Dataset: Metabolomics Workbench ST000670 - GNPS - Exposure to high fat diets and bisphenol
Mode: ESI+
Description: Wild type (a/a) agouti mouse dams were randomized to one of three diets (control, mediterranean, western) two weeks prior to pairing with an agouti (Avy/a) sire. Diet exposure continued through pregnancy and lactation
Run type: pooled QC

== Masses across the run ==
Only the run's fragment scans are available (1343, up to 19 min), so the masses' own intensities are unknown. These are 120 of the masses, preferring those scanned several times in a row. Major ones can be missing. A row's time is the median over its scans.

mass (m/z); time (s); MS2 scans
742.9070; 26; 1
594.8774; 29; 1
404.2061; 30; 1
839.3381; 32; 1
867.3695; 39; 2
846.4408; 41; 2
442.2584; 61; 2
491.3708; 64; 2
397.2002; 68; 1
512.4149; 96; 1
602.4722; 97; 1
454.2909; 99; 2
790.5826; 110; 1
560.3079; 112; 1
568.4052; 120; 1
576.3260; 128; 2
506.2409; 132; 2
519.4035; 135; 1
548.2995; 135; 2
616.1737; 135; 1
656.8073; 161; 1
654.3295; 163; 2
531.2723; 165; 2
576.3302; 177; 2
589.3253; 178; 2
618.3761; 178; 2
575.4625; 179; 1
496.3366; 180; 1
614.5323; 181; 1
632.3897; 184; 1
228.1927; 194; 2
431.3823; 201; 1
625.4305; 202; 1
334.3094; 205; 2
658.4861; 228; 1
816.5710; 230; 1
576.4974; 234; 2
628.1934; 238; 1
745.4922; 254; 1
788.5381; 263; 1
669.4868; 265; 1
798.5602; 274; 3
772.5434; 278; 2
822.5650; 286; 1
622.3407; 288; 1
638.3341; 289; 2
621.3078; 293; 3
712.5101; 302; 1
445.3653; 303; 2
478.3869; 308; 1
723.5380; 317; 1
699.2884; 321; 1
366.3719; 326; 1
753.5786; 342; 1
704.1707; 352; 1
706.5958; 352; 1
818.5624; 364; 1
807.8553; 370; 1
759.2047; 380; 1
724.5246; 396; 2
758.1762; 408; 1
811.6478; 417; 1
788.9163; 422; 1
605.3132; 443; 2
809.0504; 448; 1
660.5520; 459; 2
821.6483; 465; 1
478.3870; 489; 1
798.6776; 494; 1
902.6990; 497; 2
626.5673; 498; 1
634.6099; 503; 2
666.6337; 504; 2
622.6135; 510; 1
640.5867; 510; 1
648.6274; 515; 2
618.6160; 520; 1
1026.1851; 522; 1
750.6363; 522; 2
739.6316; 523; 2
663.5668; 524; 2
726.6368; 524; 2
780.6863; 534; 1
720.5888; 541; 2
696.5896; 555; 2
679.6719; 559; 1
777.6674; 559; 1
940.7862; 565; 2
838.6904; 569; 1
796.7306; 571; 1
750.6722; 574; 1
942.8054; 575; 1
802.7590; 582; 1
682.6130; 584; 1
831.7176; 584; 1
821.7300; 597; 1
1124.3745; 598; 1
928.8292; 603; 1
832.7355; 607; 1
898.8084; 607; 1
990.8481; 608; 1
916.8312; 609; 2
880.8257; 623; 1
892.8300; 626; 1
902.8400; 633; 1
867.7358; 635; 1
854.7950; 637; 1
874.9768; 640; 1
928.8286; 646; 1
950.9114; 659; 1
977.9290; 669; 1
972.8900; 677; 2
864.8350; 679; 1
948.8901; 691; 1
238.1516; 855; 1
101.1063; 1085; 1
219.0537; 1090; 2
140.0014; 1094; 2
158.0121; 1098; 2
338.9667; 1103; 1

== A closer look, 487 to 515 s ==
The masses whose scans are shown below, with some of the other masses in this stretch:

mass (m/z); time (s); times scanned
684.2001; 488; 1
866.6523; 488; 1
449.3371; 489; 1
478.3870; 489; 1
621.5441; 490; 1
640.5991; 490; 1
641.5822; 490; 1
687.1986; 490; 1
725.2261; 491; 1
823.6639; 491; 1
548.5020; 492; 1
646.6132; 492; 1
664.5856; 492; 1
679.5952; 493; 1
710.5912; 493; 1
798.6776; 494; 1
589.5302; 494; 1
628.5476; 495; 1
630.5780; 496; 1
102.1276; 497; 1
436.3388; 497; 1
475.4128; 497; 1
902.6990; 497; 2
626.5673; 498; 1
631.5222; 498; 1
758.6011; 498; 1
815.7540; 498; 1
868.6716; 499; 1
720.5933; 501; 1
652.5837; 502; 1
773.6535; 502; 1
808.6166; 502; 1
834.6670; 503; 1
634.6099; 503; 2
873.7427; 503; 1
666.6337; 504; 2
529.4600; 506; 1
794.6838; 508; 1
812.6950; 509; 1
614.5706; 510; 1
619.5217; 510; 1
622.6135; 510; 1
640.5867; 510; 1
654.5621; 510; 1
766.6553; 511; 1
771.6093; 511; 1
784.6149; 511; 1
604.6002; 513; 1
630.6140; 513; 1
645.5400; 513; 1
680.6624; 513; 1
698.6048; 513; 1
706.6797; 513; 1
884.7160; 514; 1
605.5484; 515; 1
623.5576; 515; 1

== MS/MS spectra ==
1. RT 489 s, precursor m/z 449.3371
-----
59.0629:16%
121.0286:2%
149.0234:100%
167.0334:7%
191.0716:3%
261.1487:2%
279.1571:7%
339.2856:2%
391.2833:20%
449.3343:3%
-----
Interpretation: Best ion formula, uncertain: C31H45O2+. Possibly formed in the source. Some main peaks are unassigned, so the spectrum may be mixed.

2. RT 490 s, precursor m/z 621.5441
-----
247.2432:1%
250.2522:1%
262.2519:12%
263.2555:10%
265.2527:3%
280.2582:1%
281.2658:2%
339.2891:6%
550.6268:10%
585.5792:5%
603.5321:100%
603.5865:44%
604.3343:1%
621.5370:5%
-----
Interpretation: Peaks explained: 603.5321 C39H71O4+, 339.2891 C21H39O3+. Best ion formula, uncertain: C39H73O5+.

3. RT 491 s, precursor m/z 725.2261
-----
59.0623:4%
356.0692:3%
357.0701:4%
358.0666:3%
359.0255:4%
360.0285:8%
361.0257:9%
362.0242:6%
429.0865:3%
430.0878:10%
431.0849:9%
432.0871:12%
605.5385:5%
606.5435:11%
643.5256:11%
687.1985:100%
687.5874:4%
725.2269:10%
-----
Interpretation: Best ion formula, uncertain: C33H41O18+.

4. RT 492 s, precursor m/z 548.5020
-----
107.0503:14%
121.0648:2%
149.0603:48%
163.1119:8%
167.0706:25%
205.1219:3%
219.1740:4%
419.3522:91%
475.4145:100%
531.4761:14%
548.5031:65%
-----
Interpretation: Fragment formulas: 475.4145 C31H55O3+, 419.3522 C27H47O3+. The ion is C35H66NO3+. (p = 1.00)

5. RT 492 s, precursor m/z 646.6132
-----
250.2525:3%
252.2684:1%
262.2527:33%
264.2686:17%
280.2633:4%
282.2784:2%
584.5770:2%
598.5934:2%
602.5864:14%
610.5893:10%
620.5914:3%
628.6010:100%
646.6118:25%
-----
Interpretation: Assigned product ions: 628.6010 C42H78NO2+, 262.2527 C18H32N+. The ion is C42H80NO3+. (p = 0.99)

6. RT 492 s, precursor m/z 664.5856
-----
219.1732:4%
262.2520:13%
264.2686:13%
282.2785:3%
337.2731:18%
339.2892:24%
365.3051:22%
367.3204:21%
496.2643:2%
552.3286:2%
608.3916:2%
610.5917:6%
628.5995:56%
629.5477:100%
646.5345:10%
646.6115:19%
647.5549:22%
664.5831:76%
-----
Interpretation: Assigned product ions: 629.5477 C41H73O4+, 365.3051 C23H41O3+, 339.2892 C21H39O3+. Level 3: DG 38:3 | C41H74O5 | [M+NH4]+.

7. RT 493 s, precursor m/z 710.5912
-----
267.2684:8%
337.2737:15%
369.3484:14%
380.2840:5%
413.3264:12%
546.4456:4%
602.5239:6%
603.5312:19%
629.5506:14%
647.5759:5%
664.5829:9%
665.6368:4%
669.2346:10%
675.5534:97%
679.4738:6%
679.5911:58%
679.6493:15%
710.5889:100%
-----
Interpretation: Fragments: 675.5534 C42H75O6+, 603.5312 C39H71O4+. Best ion formula, uncertain: C42H80NO7+. (p = 0.54)

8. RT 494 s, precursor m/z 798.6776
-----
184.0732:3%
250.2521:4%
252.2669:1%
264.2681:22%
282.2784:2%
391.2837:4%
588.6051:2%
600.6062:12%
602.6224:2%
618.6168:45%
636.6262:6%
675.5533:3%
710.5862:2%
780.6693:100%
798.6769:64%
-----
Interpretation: Assigned product ions: 780.6693 C47H90NO7+, 618.6168 C41H80NO2+. Likely formula C47H91NO8 ([M+H]+, ion C47H92NO8+). (p = 1.00)

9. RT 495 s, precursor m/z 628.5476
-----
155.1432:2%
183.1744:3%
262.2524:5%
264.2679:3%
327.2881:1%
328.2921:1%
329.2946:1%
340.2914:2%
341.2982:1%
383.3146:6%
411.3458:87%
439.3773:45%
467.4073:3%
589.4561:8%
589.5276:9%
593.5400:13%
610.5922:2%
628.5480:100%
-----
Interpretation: Peaks explained: 439.3773 C27H51O4+, 411.3458 C25H47O4+, 383.3146 C23H43O4+, 262.2524 C18H32N+. triacylglycerol; TG 34:0; C37H70O6; [M+NH4]+. Sum composition; the individual chains are not resolved.

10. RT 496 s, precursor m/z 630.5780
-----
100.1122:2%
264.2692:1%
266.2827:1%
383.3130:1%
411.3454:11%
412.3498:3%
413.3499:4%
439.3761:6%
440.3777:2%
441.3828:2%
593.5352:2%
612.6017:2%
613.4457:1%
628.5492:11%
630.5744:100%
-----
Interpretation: The ion is C39H77NNaO3+. This scan alone may not settle the call.

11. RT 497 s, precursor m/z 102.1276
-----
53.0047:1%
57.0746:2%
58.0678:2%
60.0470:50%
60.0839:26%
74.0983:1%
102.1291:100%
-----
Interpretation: Best ion formula, uncertain: C6H16N+.

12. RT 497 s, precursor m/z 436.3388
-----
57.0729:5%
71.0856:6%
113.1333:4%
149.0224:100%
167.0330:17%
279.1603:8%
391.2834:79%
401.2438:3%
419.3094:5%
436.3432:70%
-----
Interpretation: Assigned ions: 391.2834 C24H39O4+, 279.1603 C16H23O4+, 167.0330 C8H7O4+, 149.0224 C8H5O3+. Likely formula C26H42O4 ([M+NH4]+, ion C26H46NO4+). (p = 0.94)

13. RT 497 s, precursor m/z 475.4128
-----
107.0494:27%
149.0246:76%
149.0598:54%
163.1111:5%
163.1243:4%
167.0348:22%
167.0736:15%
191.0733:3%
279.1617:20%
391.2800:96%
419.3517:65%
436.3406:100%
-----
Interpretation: Best ion formula, uncertain: C31H55O3+. This scan alone may not settle the call.

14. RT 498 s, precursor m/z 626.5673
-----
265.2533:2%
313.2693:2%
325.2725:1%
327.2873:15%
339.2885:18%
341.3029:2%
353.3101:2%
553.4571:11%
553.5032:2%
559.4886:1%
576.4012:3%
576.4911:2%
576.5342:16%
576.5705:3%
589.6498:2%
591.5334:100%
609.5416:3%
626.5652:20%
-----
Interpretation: Peaks explained: 591.5334 C38H71O4+, 576.5342 C37H70NO3+, 339.2885 C21H39O3+, 327.2873 C20H39O3+. Likely formula C38H72O5 ([M+NH4]+, ion C38H76NO5+). (p = 0.97) Likely class: Glycerolipids.

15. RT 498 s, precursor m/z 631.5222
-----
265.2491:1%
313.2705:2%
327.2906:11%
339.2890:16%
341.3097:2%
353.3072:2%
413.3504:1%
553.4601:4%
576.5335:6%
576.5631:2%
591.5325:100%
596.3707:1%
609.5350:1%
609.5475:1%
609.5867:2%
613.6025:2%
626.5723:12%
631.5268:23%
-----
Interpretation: Comes out with scan 14, and the two masses fit one molecule, C38H72O5, as [M+NH4]+ there and [M+Na]+ here. That would make the ion C38H72NaO5+.

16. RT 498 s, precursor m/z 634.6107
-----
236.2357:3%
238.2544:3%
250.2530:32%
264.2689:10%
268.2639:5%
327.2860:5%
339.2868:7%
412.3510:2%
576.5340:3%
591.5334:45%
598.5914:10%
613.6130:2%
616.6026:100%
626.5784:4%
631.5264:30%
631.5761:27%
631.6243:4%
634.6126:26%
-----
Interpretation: Fragment formulas: 616.6026 C41H78NO2+, 598.5914 C41H76NO+, 264.2689 C18H34N+, 250.2530 C17H32N+. Likely formula C41H79NO3 ([M+H]+, ion C41H80NO3+). (p = 0.92)

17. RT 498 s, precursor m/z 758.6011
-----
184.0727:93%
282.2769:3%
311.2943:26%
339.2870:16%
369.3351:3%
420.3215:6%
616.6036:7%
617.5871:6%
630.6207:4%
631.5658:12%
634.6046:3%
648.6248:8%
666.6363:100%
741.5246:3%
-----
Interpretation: Peaks explained: 666.6363 C42H84NO4+, 311.2943 C20H39O2+, 184.0727 C5H15NO4P+. Best ion formula, uncertain: C43H85NO7P+. (p = 0.73)

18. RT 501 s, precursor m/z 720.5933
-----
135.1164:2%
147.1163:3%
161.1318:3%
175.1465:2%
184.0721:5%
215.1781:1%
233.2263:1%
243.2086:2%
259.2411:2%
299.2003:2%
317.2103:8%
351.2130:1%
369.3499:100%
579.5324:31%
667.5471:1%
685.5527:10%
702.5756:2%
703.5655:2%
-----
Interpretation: Assigned product ions: 685.5527 C47H73O3+, 579.5324 C37H71O4+, 369.3499 C27H45+. [M+NH4]+ of C47H74O4, probably CCCCCC(O)C=CC1C(=O)C=CC1CC=CCCCC(=O)OC1CCC2(C)C(=CCC3C2CCC2(C)C(C(C)CCCC(C)C)CCC32)C1. (p = 0.71).
Candidates for C47H74O4 [M+NH4]+, with the chance of each: CCCCCC(O)C=CC1C(=O)C=CC1CC=CCCCC(=O)OC1CCC2(C)C(=CCC3C2CCC2(C)C(C(C)CCCC(C)C)CCC32)C1: 71%; something else: 29%

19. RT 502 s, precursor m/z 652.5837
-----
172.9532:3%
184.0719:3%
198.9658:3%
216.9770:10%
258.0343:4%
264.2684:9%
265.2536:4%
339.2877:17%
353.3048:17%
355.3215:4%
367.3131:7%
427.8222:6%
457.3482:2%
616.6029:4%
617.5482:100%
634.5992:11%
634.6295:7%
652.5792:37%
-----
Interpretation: Likely formula C40H74O5 ([M+NH4]+, ion C40H78NO5+). (p = 0.94)

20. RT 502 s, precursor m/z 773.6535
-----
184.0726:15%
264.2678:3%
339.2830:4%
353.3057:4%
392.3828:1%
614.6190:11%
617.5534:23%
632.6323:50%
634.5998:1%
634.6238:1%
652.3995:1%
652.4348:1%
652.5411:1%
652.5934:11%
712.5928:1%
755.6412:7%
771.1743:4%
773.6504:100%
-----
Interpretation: Fragment formulas: 632.6323 C42H82NO2+, 614.6190 C42H80NO+, 184.0726 C5H15NO4P+. The ion is C44H90N2O6P+. (p = 1.00) Likely class: Organic phosphoric acids and derivatives.

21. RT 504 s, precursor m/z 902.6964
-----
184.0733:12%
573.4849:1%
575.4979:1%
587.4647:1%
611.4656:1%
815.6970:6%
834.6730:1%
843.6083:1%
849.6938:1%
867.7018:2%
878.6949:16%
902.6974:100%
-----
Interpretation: Assigned product ions: 573.4849 C37H65O4+, 184.0733 C5H15NO4P+. Best ion formula, uncertain: C54H97NO7P+.

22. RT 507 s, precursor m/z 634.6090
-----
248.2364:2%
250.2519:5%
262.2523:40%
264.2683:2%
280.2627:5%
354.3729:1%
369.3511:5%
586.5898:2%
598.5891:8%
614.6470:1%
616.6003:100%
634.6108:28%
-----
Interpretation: Assigned product ions: 616.6003 C41H78NO2+, 598.5891 C41H76NO+, 280.2627 C18H34NO+, 262.2523 C18H32N+. The ion is C41H80NO3+. (p = 1.00)

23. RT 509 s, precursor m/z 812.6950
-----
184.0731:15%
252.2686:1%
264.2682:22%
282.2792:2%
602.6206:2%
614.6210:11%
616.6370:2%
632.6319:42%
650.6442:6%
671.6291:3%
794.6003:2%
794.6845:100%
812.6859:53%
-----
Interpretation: Peaks explained: 794.6845 C48H92NO7+, 632.6319 C42H82NO2+. [M+H]+ of C48H93NO8. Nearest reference: HexCer 18:1;O2/24:0; the fit is partial.

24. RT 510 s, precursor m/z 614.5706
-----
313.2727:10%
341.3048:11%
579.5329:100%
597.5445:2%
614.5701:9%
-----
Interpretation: Peaks explained: 579.5329 C37H71O4+, 341.3048 C21H41O3+, 313.2727 C19H37O3+. Best ion formula, uncertain: C37H76NO5+.

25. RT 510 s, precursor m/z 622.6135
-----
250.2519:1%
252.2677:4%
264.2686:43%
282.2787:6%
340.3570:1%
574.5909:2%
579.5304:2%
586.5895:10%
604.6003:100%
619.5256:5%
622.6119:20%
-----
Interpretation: Fragments: 604.6003 C40H78NO2+, 586.5895 C40H76NO+, 282.2787 C18H36NO+, 264.2686 C18H34N+. The fragments point to ceramide: Cer 18:1;O2/22:0, C40H79NO3, [M+H]+.

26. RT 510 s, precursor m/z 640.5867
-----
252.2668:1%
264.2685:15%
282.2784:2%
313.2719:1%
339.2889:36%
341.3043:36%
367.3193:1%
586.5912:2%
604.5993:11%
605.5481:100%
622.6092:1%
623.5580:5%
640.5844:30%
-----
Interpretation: Assigned ions: 623.5580 C39H75O5+, 605.5481 C39H73O4+, 341.3043 C21H41O3+, 339.2889 C21H39O3+, 264.2685 C18H34N+. Lipid: DG 18:0_18:1 (C39H74O5, [M+NH4]+). Chain lengths come from the fragments; sn-positions and double-bond positions are open.

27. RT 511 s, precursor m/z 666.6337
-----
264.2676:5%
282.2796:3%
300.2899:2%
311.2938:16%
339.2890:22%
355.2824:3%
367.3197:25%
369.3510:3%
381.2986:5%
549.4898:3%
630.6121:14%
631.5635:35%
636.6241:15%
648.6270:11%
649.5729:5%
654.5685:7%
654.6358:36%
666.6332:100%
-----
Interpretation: Precursor loses H2O to 648.6270, CH2O to 636.6241, 2 H2O to 630.6121.

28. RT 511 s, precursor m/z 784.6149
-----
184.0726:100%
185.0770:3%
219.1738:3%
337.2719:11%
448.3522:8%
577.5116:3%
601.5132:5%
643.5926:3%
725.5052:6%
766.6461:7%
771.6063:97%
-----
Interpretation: Assigned ions: 337.2719 C21H37O3+, 184.0726 C5H15NO4P+. The ion is best explained as C45H87NO7P+.

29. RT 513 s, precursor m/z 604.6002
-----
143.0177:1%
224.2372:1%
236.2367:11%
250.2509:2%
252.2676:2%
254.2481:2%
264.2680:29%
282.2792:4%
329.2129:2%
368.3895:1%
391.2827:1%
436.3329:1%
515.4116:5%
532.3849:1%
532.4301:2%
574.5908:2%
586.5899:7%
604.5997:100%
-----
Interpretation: Elutes with scan 25, and together they fit one molecule, C40H79NO3, as [M+H]+ there and [M+H-H2O]+ here. So this ion is probably C40H78NO2+.

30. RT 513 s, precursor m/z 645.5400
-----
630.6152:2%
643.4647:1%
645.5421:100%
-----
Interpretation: Comes out with scan 26, and together they fit one molecule, C39H74O5, as [M+NH4]+ there and [M+Na]+ here. So this ion is probably C39H74NaO5+.

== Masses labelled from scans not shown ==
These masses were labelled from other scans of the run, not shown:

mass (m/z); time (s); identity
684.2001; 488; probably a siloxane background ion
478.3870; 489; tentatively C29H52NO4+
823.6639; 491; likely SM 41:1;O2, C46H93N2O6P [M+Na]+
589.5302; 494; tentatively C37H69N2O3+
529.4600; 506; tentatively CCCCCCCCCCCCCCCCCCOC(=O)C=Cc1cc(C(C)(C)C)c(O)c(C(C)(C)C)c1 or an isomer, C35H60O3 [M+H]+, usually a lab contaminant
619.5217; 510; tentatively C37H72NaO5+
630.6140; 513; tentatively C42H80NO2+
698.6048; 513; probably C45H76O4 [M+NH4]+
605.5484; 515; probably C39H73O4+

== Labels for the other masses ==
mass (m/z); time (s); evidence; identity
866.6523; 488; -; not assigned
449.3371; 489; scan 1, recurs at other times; tentatively C31H45O2+ (the spectrum may be mixed) (perhaps background, or a peak's tail)
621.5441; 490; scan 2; tentatively C39H73O5+
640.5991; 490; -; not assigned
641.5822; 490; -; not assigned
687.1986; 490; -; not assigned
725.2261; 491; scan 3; tentatively C33H41O18+
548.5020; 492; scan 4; C35H66NO3+
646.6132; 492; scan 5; C42H80NO3+
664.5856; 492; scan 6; DG 38:3, C41H74O5 [M+NH4]+
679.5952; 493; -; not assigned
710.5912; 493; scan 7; tentatively C42H80NO7+
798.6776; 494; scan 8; probably C47H91NO8 [M+H]+
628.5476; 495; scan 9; TG 34:0, C37H70O6 [M+NH4]+
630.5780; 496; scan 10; probably C39H77NNaO3+
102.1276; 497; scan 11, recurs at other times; tentatively C6H16N+ (perhaps background, or a peak's tail)
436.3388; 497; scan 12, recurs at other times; probably C26H42O4 [M+NH4]+ (perhaps background, or a peak's tail)
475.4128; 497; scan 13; tentatively C31H55O3+
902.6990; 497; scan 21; tentatively C54H97NO7P+
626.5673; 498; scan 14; probably C38H72O5 [M+NH4]+
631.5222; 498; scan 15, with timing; probably [M+Na]+ of the molecule that gives 626.5673 (C38H72O5)
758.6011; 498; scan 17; tentatively C43H85NO7P+
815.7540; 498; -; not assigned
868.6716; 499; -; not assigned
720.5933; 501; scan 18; likely CCCCCC(O)C=CC1C(=O)C=CC1CC=CCCCC(=O)OC1CCC2(C)C(=CCC3C2CCC2(C)C(C(C)CCCC(C)C)CCC32)C1, C47H74O4 [M+NH4]+
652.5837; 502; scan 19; probably C40H74O5 [M+NH4]+
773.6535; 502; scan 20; C44H90N2O6P+
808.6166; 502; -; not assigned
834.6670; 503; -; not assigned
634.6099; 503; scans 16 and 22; probably C41H79NO3 [M+H]+
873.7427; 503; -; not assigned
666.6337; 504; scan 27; not assigned
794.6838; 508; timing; probably [M+H-H2O]+ of the molecule that gives 812.6950 (tentatively HexCer 18:1;O2/24:0 or an isomer)
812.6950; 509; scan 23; tentatively HexCer 18:1;O2/24:0 or an isomer, C48H93NO8 [M+H]+
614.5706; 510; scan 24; tentatively C37H76NO5+
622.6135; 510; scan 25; Cer 18:1;O2/22:0, C40H79NO3 [M+H]+
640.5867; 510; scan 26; DG 18:0_18:1, C39H74O5 [M+NH4]+
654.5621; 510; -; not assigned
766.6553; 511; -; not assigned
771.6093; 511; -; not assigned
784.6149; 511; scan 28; C45H87NO7P+
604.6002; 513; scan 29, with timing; probably [M+H-H2O]+ of the molecule that gives 622.6135 (Cer 18:1;O2/22:0)
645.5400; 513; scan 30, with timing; probably [M+Na]+ of the molecule that gives 640.5867 (DG 18:0_18:1)
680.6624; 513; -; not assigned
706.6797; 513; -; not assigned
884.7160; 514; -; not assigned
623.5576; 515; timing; probably [M+H]+ of the molecule that gives 640.5867 (DG 18:0_18:1)

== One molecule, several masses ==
- At 498 s, 2 masses probably come from one molecule, C38H72O5: 626.5673 [M+NH4]+ and 631.5222 [M+Na]+.
- At 509 s, 2 masses probably come from one molecule, tentatively HexCer 18:1;O2/24:0 or an isomer (C48H93NO8): 812.6950 [M+H]+ and 794.6838 [M+H-H2O]+.
- At 510 s, 2 masses probably come from one molecule, Cer 18:1;O2/22:0 (C40H79NO3): 622.6135 [M+H]+ and 604.6002 [M+H-H2O]+.
- At 510 s, 3 masses probably come from one molecule, DG 18:0_18:1 (C39H74O5): 640.5867 [M+NH4]+, 623.5576 [M+H]+ and 645.5400 [M+Na]+.